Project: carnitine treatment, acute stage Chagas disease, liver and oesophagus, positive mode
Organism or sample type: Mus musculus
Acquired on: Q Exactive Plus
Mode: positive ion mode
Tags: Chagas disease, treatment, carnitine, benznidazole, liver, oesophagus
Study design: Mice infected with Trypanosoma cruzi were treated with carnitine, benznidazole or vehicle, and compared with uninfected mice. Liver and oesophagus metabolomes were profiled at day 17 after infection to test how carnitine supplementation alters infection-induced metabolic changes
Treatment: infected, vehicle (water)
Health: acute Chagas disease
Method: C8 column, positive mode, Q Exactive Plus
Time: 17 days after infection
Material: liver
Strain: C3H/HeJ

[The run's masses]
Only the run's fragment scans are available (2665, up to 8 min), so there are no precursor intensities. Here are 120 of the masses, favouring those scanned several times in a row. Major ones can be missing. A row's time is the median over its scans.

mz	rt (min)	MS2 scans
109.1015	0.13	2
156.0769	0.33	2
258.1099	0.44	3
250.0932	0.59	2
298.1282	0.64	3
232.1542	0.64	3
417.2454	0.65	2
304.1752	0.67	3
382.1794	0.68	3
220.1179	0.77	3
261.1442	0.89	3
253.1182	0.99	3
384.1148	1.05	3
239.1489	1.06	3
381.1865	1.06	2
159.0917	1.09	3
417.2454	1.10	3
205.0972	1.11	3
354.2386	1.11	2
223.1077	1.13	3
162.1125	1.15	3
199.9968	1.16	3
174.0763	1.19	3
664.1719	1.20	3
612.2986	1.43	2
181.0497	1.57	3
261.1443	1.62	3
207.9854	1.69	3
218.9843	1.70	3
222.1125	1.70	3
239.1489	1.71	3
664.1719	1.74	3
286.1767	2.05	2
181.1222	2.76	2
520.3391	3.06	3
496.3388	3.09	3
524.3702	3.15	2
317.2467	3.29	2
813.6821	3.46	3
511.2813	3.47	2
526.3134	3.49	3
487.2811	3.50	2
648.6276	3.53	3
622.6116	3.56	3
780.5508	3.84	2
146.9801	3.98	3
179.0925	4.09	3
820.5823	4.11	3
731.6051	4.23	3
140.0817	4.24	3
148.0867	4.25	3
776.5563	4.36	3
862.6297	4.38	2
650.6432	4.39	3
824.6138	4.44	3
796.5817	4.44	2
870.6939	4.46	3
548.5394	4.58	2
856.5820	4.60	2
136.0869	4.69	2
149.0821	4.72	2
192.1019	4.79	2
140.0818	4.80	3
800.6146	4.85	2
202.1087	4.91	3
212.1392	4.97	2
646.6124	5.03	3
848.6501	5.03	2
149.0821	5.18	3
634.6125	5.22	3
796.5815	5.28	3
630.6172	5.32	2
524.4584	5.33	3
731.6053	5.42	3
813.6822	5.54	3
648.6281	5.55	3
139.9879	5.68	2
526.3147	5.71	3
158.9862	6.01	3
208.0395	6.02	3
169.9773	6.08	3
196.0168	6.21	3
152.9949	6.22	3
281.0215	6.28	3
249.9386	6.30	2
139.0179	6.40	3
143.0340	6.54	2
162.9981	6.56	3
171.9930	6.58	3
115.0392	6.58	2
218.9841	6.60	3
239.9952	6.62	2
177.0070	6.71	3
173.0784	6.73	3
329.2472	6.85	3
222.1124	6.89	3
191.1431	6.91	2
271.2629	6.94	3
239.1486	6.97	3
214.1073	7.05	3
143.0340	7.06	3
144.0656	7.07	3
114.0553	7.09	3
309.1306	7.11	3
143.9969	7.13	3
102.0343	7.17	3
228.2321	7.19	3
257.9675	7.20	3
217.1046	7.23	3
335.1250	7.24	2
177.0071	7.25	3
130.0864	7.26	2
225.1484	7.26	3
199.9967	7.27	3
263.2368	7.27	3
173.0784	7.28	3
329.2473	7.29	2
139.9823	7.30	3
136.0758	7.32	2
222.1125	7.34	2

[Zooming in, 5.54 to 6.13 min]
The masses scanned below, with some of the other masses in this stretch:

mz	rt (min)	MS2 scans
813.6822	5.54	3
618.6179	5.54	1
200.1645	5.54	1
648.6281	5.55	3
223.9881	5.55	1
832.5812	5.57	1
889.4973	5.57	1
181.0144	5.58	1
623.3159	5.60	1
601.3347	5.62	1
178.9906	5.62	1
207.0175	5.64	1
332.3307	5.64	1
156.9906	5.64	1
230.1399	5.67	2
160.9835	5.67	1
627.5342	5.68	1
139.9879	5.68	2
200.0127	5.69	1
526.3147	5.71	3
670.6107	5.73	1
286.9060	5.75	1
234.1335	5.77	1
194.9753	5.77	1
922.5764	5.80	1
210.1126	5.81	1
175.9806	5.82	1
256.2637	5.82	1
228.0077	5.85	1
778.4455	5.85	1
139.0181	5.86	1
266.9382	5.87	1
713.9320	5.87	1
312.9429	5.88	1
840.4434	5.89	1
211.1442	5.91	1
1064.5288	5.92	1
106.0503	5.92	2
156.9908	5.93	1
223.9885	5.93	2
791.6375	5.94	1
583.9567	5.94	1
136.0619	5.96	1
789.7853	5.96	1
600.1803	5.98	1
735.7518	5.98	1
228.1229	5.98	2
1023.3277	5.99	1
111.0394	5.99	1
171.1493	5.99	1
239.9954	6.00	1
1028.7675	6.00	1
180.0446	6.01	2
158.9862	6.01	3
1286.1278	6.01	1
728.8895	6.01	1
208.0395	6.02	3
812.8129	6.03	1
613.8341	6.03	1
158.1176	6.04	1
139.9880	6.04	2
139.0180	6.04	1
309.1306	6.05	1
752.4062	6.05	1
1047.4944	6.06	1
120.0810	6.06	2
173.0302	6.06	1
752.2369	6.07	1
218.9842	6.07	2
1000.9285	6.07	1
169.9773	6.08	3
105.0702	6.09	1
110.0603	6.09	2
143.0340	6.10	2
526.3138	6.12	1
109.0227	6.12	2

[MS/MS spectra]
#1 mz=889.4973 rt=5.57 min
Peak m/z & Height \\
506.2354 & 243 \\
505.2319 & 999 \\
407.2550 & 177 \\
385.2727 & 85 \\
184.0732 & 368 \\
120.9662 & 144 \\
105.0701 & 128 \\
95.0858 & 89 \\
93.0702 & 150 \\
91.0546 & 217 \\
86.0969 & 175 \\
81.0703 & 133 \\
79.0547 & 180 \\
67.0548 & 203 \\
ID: By mass alone: 105.0701 C8H9+, 95.0858 C7H11+, 93.0702 C7H9+, 91.0546 C7H7+, 86.0969 C5H12N+, 81.0703 C6H9+, 79.0547 C6H7+, 67.0548 C5H7+.

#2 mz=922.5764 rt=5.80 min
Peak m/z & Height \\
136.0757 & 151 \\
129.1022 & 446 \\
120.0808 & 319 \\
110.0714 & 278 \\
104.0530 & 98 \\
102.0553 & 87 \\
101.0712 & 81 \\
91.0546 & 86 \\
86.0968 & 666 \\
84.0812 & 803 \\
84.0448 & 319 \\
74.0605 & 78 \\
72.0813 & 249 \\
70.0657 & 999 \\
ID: By mass alone: 120.0808 C8H10N+, 102.0553 C4H8NO2+, 101.0712 C4H9N2O+, 91.0546 C7H7+, 86.0968 C5H12N+, 84.0812 C5H10N+, 84.0448 C4H6NO+, 74.0605 C3H8NO+, 72.0813 C4H10N+, 70.0657 C4H8N+.

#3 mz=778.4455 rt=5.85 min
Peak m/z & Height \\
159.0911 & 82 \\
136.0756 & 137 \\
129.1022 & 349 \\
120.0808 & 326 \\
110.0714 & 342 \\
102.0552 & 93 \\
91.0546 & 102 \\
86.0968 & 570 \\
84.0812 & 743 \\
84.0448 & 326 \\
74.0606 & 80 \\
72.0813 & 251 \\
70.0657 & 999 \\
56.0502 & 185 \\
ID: Tentative composition C36H60N9O10+. (p = 0.54).
Peaks: 56.0502 C3H6N+; 70.0657 C4H8N+; 72.0813 C4H10N+; 74.0606 C3H8NO+; 84.0448 C4H6NO+; 84.0812 C5H10N+; 86.0968 C5H12N+; 91.0546 C7H7+; 102.0552 C4H8NO2+; 110.0714 C5H8N3+; 120.0808 C8H10N+; 129.1022 C6H13N2O+; 136.0756 C8H10NO+; 159.0911 C10H11N2+

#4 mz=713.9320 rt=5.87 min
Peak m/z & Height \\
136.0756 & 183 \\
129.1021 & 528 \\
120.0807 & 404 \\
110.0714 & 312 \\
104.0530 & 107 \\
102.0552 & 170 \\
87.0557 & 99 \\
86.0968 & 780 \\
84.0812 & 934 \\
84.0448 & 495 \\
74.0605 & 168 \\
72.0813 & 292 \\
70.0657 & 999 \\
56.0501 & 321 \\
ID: By mass alone: 120.0807 C8H10N+, 102.0552 C4H8NO2+, 87.0557 C3H7N2O+, 86.0968 C5H12N+, 84.0812 C5H10N+, 84.0448 C4H6NO+, 74.0605 C3H8NO+, 72.0813 C4H10N+, 70.0657 C4H8N+, 56.0501 C3H6N+.

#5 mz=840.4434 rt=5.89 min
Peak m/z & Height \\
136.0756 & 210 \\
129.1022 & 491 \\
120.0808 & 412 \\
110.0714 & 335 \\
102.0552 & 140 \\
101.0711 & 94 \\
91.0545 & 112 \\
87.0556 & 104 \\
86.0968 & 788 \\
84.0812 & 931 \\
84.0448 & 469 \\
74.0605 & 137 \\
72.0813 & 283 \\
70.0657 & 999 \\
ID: By mass alone: 120.0808 C8H10N+, 102.0552 C4H8NO2+, 101.0711 C4H9N2O+, 91.0545 C7H7+, 87.0556 C3H7N2O+, 86.0968 C5H12N+, 84.0812 C5H10N+, 84.0448 C4H6NO+, 74.0605 C3H8NO+, 72.0813 C4H10N+, 70.0657 C4H8N+.

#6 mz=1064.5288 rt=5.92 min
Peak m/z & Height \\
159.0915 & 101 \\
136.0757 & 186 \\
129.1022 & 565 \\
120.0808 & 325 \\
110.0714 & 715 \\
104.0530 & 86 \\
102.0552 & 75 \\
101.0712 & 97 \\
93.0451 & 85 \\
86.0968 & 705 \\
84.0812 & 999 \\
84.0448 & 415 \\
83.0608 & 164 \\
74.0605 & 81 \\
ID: Tentative composition C53H70N13O11+. (p = 0.56).
Peaks: 74.0605 C3H8NO+; 83.0608 C4H7N2+; 84.0448 C4H6NO+; 84.0812 C5H10N+; 86.0968 C5H12N+; 93.0451 C5H5N2+; 101.0712 C4H9N2O+; 102.0552 C4H8NO2+; 110.0714 C5H8N3+; 120.0808 C8H10N+; 129.1022 C6H13N2O+; 136.0757 C8H10NO+; 159.0915 C10H11N2+

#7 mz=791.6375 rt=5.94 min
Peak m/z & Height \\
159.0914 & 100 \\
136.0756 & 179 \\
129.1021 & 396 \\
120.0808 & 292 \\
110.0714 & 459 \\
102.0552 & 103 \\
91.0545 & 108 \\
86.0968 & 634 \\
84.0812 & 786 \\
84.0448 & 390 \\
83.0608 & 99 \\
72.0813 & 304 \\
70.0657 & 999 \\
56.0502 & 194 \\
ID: By mass alone: 159.0914 C10H11N2+, 120.0808 C8H10N+, 102.0552 C4H8NO2+, 91.0545 C7H7+, 86.0968 C5H12N+, 84.0812 C5H10N+, 84.0448 C4H6NO+, 83.0608 C4H7N2+, 72.0813 C4H10N+, 70.0657 C4H8N+, 56.0502 C3H6N+.

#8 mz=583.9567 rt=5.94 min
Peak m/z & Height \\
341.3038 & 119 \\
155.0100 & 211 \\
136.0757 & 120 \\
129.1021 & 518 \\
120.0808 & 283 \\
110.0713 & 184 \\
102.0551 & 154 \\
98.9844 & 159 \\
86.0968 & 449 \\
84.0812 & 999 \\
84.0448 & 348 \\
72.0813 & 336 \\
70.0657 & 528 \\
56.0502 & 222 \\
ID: By mass alone: 120.0808 C8H10N+, 102.0551 C4H8NO2+, 86.0968 C5H12N+, 84.0812 C5H10N+, 84.0448 C4H6NO+, 72.0813 C4H10N+, 70.0657 C4H8N+, 56.0502 C3H6N+.

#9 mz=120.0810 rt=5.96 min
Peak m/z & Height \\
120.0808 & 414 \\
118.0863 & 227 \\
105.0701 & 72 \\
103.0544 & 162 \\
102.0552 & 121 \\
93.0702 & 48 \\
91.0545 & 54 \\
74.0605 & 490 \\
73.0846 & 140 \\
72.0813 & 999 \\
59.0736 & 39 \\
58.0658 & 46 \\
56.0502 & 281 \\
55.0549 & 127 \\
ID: Ion formula C8H10N+; adduct and structure open.

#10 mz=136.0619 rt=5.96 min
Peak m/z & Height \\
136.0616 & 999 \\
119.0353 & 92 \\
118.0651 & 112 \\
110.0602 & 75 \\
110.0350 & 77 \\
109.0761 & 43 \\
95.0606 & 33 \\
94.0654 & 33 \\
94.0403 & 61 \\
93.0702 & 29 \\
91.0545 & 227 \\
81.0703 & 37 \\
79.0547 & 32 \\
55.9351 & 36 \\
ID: Tentative composition C5H6N5+.

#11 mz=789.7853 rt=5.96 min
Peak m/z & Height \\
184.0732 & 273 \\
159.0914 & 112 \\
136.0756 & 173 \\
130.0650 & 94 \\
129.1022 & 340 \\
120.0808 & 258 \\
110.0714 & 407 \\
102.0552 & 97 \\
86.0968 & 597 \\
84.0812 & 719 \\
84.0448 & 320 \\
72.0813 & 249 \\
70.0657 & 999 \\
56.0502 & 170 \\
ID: By mass alone: 159.0914 C10H11N2+, 130.0650 C9H8N+, 120.0808 C8H10N+, 102.0552 C4H8NO2+, 86.0968 C5H12N+, 84.0812 C5H10N+, 84.0448 C4H6NO+, 72.0813 C4H10N+, 70.0657 C4H8N+, 56.0502 C3H6N+.

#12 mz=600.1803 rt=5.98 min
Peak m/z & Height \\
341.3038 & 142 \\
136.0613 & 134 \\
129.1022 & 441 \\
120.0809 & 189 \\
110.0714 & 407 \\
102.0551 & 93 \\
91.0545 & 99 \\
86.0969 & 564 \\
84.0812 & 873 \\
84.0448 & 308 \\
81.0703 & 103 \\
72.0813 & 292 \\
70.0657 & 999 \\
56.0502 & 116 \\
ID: By mass alone: 120.0809 C8H10N+, 102.0551 C4H8NO2+, 91.0545 C7H7+, 86.0969 C5H12N+, 84.0812 C5H10N+, 84.0448 C4H6NO+, 81.0703 C6H9+, 72.0813 C4H10N+, 70.0657 C4H8N+, 56.0502 C3H6N+.

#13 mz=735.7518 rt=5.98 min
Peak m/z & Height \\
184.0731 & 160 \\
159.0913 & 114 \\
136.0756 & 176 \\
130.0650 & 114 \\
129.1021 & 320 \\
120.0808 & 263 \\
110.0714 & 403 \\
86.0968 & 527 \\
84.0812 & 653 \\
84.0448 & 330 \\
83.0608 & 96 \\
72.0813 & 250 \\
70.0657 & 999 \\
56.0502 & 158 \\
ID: By mass alone: 159.0913 C10H11N2+, 130.0650 C9H8N+, 120.0808 C8H10N+, 86.0968 C5H12N+, 84.0812 C5H10N+, 84.0448 C4H6NO+, 83.0608 C4H7N2+, 72.0813 C4H10N+, 70.0657 C4H8N+, 56.0502 C3H6N+.

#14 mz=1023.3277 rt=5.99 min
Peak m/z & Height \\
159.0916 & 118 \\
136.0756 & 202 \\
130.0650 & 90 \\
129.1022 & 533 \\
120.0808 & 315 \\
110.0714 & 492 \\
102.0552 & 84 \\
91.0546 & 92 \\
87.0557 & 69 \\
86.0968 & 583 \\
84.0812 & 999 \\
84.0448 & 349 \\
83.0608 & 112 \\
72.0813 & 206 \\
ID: By mass alone: 159.0916 C10H11N2+, 130.0650 C9H8N+, 120.0808 C8H10N+, 102.0552 C4H8NO2+, 91.0546 C7H7+, 87.0557 C3H7N2O+, 86.0968 C5H12N+, 84.0812 C5H10N+, 84.0448 C4H6NO+, 83.0608 C4H7N2+, 72.0813 C4H10N+.

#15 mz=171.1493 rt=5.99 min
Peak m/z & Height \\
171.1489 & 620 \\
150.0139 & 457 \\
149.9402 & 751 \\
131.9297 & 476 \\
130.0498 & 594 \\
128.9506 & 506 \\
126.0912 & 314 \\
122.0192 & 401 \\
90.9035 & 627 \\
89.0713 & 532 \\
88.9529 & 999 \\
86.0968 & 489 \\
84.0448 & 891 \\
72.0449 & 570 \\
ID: Tentative composition C9H19N2O+. The call may need more than this one scan. Some main peaks are unassigned, so the spectrum may be mixed.

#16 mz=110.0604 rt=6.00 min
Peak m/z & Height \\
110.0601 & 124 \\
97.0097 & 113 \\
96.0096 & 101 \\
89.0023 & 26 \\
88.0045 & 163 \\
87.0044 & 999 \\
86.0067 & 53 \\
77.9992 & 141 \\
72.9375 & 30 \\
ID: Tentative composition C6H8NO+. This scan alone may not settle the call. Some main peaks are unassigned, so the spectrum may be mixed.

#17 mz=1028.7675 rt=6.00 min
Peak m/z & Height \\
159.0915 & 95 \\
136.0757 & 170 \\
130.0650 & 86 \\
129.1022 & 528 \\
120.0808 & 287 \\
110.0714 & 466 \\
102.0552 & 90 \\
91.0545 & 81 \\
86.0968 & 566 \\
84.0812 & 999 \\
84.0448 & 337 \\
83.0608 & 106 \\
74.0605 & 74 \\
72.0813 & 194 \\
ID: By mass alone: 159.0915 C10H11N2+, 130.0650 C9H8N+, 120.0808 C8H10N+, 102.0552 C4H8NO2+, 91.0545 C7H7+, 86.0968 C5H12N+, 84.0812 C5H10N+, 84.0448 C4H6NO+, 83.0608 C4H7N2+, 74.0605 C3H8NO+, 72.0813 C4H10N+.

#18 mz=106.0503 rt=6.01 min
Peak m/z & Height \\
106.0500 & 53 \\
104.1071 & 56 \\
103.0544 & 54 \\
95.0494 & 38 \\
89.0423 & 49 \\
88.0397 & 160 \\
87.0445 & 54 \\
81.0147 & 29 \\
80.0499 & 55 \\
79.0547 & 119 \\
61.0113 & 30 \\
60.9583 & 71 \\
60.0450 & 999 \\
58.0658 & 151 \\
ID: Tentative composition C3H8NO3+. (p = 0.64).
Possible structures for C3H7NO3 [M+H]+ (probability): SERINE, NC(CO)C(=O)O, p=0.40; other, p=0.60
Peaks: 60.0450 C2H6NO+ (CH2O2 lost); 88.0397 C3H6NO2+ (H2O lost); 106.0500 C3H8NO3+ precursor

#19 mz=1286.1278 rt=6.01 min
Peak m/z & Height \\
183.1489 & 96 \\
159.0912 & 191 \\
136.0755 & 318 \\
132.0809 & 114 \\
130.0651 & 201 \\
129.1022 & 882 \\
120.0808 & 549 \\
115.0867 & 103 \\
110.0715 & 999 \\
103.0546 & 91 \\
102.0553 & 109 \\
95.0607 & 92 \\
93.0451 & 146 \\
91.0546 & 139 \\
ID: By mass alone: 159.0912 C10H11N2+, 132.0809 C9H10N+, 130.0651 C9H8N+, 120.0808 C8H10N+, 115.0867 C5H11N2O+, 103.0546 C8H7+, 102.0553 C4H8NO2+, 95.0607 C5H7N2+, 93.0451 C5H5N2+, 91.0546 C7H7+.

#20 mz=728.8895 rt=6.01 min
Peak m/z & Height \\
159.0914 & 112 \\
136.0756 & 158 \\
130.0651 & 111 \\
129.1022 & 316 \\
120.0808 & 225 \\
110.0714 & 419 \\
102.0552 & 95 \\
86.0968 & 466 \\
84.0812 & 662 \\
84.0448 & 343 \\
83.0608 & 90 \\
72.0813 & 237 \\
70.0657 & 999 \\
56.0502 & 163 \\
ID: By mass alone: 159.0914 C10H11N2+, 130.0651 C9H8N+, 120.0808 C8H10N+, 102.0552 C4H8NO2+, 86.0968 C5H12N+, 84.0812 C5H10N+, 84.0448 C4H6NO+, 83.0608 C4H7N2+, 72.0813 C4H10N+, 70.0657 C4H8N+, 56.0502 C3H6N+.

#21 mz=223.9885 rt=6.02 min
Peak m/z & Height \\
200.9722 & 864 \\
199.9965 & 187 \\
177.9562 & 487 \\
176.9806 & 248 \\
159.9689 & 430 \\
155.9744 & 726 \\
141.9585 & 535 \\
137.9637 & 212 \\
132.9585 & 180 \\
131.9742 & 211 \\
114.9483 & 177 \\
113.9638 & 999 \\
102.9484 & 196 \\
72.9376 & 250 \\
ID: Reads as inorganic or metal-containing ion. (p = 0.80)

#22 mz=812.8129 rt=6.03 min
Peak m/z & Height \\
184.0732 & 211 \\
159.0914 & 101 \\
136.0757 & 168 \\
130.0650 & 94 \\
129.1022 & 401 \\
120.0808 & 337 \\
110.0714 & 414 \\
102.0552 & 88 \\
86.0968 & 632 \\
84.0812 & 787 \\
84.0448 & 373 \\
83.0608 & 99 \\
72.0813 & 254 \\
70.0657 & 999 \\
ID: By mass alone: 159.0914 C10H11N2+, 130.0650 C9H8N+, 120.0808 C8H10N+, 102.0552 C4H8NO2+, 86.0968 C5H12N+, 84.0812 C5H10N+, 84.0448 C4H6NO+, 83.0608 C4H7N2+, 72.0813 C4H10N+, 70.0657 C4H8N+.

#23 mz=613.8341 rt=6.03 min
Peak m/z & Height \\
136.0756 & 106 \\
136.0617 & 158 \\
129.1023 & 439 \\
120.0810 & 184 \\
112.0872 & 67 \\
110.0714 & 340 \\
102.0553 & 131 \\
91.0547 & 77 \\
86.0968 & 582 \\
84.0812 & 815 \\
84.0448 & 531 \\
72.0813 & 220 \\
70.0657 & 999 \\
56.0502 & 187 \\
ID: By mass alone: 120.0810 C8H10N+, 102.0553 C4H8NO2+, 91.0547 C7H7+, 86.0968 C5H12N+, 84.0812 C5H10N+, 84.0448 C4H6NO+, 72.0813 C4H10N+, 70.0657 C4H8N+, 56.0502 C3H6N+.

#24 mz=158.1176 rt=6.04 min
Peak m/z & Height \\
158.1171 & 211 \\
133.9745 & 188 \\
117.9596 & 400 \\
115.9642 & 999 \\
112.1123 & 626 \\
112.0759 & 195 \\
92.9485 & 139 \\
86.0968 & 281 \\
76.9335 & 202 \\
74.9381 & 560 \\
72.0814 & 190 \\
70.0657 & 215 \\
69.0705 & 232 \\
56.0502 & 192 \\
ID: C8H16NO2+; most likely C8H15NO2 as [M+H]+. No structure assigned. Some main peaks are unassigned, so the spectrum may be mixed.

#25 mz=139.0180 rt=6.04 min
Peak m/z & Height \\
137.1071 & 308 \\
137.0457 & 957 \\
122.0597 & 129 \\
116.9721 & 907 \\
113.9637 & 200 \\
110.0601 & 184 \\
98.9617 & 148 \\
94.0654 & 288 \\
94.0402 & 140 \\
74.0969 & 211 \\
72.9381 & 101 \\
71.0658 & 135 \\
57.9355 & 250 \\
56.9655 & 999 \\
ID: Reads as inorganic or metal-containing ion. This scan alone may not settle the call. (p = 0.78)

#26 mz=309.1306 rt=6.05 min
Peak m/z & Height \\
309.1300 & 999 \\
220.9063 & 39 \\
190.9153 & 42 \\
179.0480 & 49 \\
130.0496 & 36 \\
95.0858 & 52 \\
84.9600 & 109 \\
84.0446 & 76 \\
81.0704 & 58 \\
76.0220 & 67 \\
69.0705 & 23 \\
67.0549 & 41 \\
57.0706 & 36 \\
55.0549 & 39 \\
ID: Tentative composition C11H21N2O8+. The call may need more than this one scan. (p = 0.60).
Possible structures for C11H20N2O8 [M+H]+ (probability): NC(=O)CCC(NC1OC(CO)C(O)C(O)C1O)C(=O)O, p=0.14; NC(=O)CCC(NC1(CO)OC(CO)C(O)C1O)C(=O)O, p=0.04; other, p=0.82
Peaks: 55.0549 C4H7+; 57.0706 C4H9+; 67.0549 C5H7+; 69.0705 C5H9+; 81.0704 C6H9+; 84.0446 C4H6NO+; 95.0858 C7H11+; 130.0496 C5H8NO3+ (C6H13NO5 lost); 309.1300 C11H21N2O8+ precursor

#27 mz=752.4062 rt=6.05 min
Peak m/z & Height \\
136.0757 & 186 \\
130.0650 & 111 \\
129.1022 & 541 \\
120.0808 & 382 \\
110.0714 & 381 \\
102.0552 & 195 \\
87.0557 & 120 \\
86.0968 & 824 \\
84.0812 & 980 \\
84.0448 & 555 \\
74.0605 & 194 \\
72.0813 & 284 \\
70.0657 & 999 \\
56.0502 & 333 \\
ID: By mass alone: 130.0650 C9H8N+, 120.0808 C8H10N+, 102.0552 C4H8NO2+, 87.0557 C3H7N2O+, 86.0968 C5H12N+, 84.0812 C5H10N+, 84.0448 C4H6NO+, 74.0605 C3H8NO+, 72.0813 C4H10N+, 70.0657 C4H8N+, 56.0502 C3H6N+.

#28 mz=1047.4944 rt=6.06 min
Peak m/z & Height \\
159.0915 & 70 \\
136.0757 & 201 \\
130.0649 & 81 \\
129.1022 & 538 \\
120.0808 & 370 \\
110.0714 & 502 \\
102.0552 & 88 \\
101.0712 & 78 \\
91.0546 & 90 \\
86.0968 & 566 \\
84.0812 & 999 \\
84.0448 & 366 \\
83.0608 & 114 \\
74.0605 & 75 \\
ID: By mass alone: 159.0915 C10H11N2+, 130.0649 C9H8N+, 120.0808 C8H10N+, 102.0552 C4H8NO2+, 101.0712 C4H9N2O+, 91.0546 C7H7+, 86.0968 C5H12N+, 84.0812 C5H10N+, 84.0448 C4H6NO+, 83.0608 C4H7N2+, 74.0605 C3H8NO+.

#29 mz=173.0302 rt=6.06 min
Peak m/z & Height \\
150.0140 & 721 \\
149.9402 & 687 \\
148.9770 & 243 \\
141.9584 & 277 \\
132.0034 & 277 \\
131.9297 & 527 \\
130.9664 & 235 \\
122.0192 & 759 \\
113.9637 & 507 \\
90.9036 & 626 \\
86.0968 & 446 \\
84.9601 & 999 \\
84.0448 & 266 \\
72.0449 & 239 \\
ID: Reads as inorganic or metal-containing ion. (p = 0.80)

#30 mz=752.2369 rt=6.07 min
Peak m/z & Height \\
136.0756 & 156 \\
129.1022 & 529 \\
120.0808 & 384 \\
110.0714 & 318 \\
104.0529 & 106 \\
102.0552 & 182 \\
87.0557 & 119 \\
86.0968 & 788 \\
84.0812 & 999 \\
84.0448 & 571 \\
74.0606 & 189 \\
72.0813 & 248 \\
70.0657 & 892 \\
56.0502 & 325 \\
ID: By mass alone: 120.0808 C8H10N+, 102.0552 C4H8NO2+, 87.0557 C3H7N2O+, 86.0968 C5H12N+, 84.0812 C5H10N+, 84.0448 C4H6NO+, 74.0606 C3H8NO+, 72.0813 C4H10N+, 70.0657 C4H8N+, 56.0502 C3H6N+.

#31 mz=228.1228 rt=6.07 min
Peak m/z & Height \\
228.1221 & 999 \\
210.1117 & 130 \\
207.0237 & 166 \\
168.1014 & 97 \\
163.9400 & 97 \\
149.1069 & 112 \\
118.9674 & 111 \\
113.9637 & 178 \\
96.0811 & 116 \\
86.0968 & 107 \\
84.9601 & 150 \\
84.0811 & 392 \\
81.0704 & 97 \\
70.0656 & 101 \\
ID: Ion formula C11H18NO4+; adduct and structure open. This scan alone may not settle the call. (p = 0.95).
Peaks: 70.0656 C4H8N+ (C7H10O4 lost); 81.0704 C6H9+ (C5H9NO4 lost); 84.0811 C5H10N+ (C6H8O4 lost); 86.0968 C5H12N+ (C6H6O4 lost); 96.0811 C6H10N+ (C5H8O4 lost); 168.1014 C9H14NO2+ (C2H4O2 lost); 210.1117 C11H16NO3+ (H2O lost); 228.1221 C11H18NO4+ precursor

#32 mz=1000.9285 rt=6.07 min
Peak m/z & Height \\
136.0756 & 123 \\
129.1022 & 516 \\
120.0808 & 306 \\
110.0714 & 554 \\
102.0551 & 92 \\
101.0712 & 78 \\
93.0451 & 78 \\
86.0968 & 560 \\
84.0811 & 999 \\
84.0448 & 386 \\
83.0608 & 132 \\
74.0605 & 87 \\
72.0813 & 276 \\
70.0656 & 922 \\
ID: By mass alone: 120.0808 C8H10N+, 102.0551 C4H8NO2+, 101.0712 C4H9N2O+, 93.0451 C5H5N2+, 86.0968 C5H12N+, 84.0811 C5H10N+, 84.0448 C4H6NO+, 83.0608 C4H7N2+, 74.0605 C3H8NO+, 72.0813 C4H10N+, 70.0656 C4H8N+.

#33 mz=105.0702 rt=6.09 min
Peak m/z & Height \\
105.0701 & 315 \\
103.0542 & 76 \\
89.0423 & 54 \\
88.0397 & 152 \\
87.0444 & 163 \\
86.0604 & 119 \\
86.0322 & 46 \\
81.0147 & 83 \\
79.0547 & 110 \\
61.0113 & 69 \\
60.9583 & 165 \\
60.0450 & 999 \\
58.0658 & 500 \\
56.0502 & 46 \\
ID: Tentative composition C8H9+. Possibly formed in the source. Some main peaks are unassigned, so the spectrum may be mixed.

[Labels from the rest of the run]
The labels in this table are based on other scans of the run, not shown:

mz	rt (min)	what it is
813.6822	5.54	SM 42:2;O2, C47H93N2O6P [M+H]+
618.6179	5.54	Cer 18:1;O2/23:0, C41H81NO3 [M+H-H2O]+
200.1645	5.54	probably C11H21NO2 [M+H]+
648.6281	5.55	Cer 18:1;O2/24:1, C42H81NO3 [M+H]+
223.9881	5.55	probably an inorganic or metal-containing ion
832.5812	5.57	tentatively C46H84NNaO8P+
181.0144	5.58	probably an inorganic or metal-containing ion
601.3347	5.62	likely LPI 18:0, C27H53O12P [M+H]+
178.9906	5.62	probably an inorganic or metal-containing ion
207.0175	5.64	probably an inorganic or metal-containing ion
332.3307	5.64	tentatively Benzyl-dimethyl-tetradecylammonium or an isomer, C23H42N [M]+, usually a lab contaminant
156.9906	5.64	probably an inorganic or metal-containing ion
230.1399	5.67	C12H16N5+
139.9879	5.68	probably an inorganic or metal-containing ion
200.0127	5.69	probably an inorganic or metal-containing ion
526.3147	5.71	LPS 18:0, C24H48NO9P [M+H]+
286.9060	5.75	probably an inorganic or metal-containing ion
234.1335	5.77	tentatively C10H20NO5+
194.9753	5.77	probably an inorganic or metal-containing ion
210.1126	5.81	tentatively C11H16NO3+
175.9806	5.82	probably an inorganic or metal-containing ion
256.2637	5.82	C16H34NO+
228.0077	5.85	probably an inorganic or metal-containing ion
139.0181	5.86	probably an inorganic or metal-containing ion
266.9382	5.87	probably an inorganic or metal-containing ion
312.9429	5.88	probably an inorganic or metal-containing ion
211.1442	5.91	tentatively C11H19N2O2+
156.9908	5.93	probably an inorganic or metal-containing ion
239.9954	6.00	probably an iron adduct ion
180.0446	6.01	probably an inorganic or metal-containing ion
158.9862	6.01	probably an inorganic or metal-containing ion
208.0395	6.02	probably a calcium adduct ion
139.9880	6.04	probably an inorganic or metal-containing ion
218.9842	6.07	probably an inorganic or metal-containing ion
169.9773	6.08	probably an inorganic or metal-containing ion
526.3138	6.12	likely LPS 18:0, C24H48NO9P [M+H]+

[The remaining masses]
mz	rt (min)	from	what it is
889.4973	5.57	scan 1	no label
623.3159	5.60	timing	probably [M+Na]+ of the molecule that gives 601.3347 (likely LPI 18:0)
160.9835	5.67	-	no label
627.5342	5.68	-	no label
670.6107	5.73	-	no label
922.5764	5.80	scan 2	no label
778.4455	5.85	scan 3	tentatively C36H60N9O10+
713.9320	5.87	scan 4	no label
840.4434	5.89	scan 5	no label
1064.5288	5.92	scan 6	tentatively C53H70N13O11+
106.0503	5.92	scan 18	tentatively C3H8NO3+
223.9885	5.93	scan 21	probably an inorganic or metal-containing ion
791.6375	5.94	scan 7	no label
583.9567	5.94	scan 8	no label
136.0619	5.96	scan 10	tentatively C5H6N5+
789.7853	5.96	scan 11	no label
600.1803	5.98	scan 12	no label
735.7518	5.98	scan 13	no label
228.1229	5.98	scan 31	probably C11H18NO4+
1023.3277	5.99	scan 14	no label
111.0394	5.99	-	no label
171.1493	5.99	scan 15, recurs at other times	tentatively C9H19N2O+ (the spectrum may be mixed) (perhaps background, or a peak's tail)
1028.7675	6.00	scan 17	no label
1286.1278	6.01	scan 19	no label
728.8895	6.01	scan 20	no label
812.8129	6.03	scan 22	no label
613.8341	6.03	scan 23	no label
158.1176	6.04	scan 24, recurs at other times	probably C8H15NO2 [M+H]+ (the spectrum may be mixed) (perhaps background, or a peak's tail)
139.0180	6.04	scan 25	probably an inorganic or metal-containing ion
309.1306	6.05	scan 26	tentatively C11H21N2O8+
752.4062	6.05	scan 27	no label
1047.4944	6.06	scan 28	no label
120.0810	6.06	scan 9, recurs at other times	probably C8H10N+ (perhaps background, or a peak's tail)
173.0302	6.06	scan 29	probably an inorganic or metal-containing ion
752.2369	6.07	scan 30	no label
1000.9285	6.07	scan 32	no label
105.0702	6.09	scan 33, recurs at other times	tentatively C8H9+ (the spectrum may be mixed) (perhaps background, or a peak's tail)
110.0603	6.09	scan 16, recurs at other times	tentatively C6H8NO+ (the spectrum may be mixed) (perhaps background, or a peak's tail)
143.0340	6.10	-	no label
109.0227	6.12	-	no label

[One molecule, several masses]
- At 5.62 min, 2 masses probably come from one molecule, likely LPI 18:0 (C27H53O12P): 601.3347 [M+H]+ and 623.3159 [M+Na]+.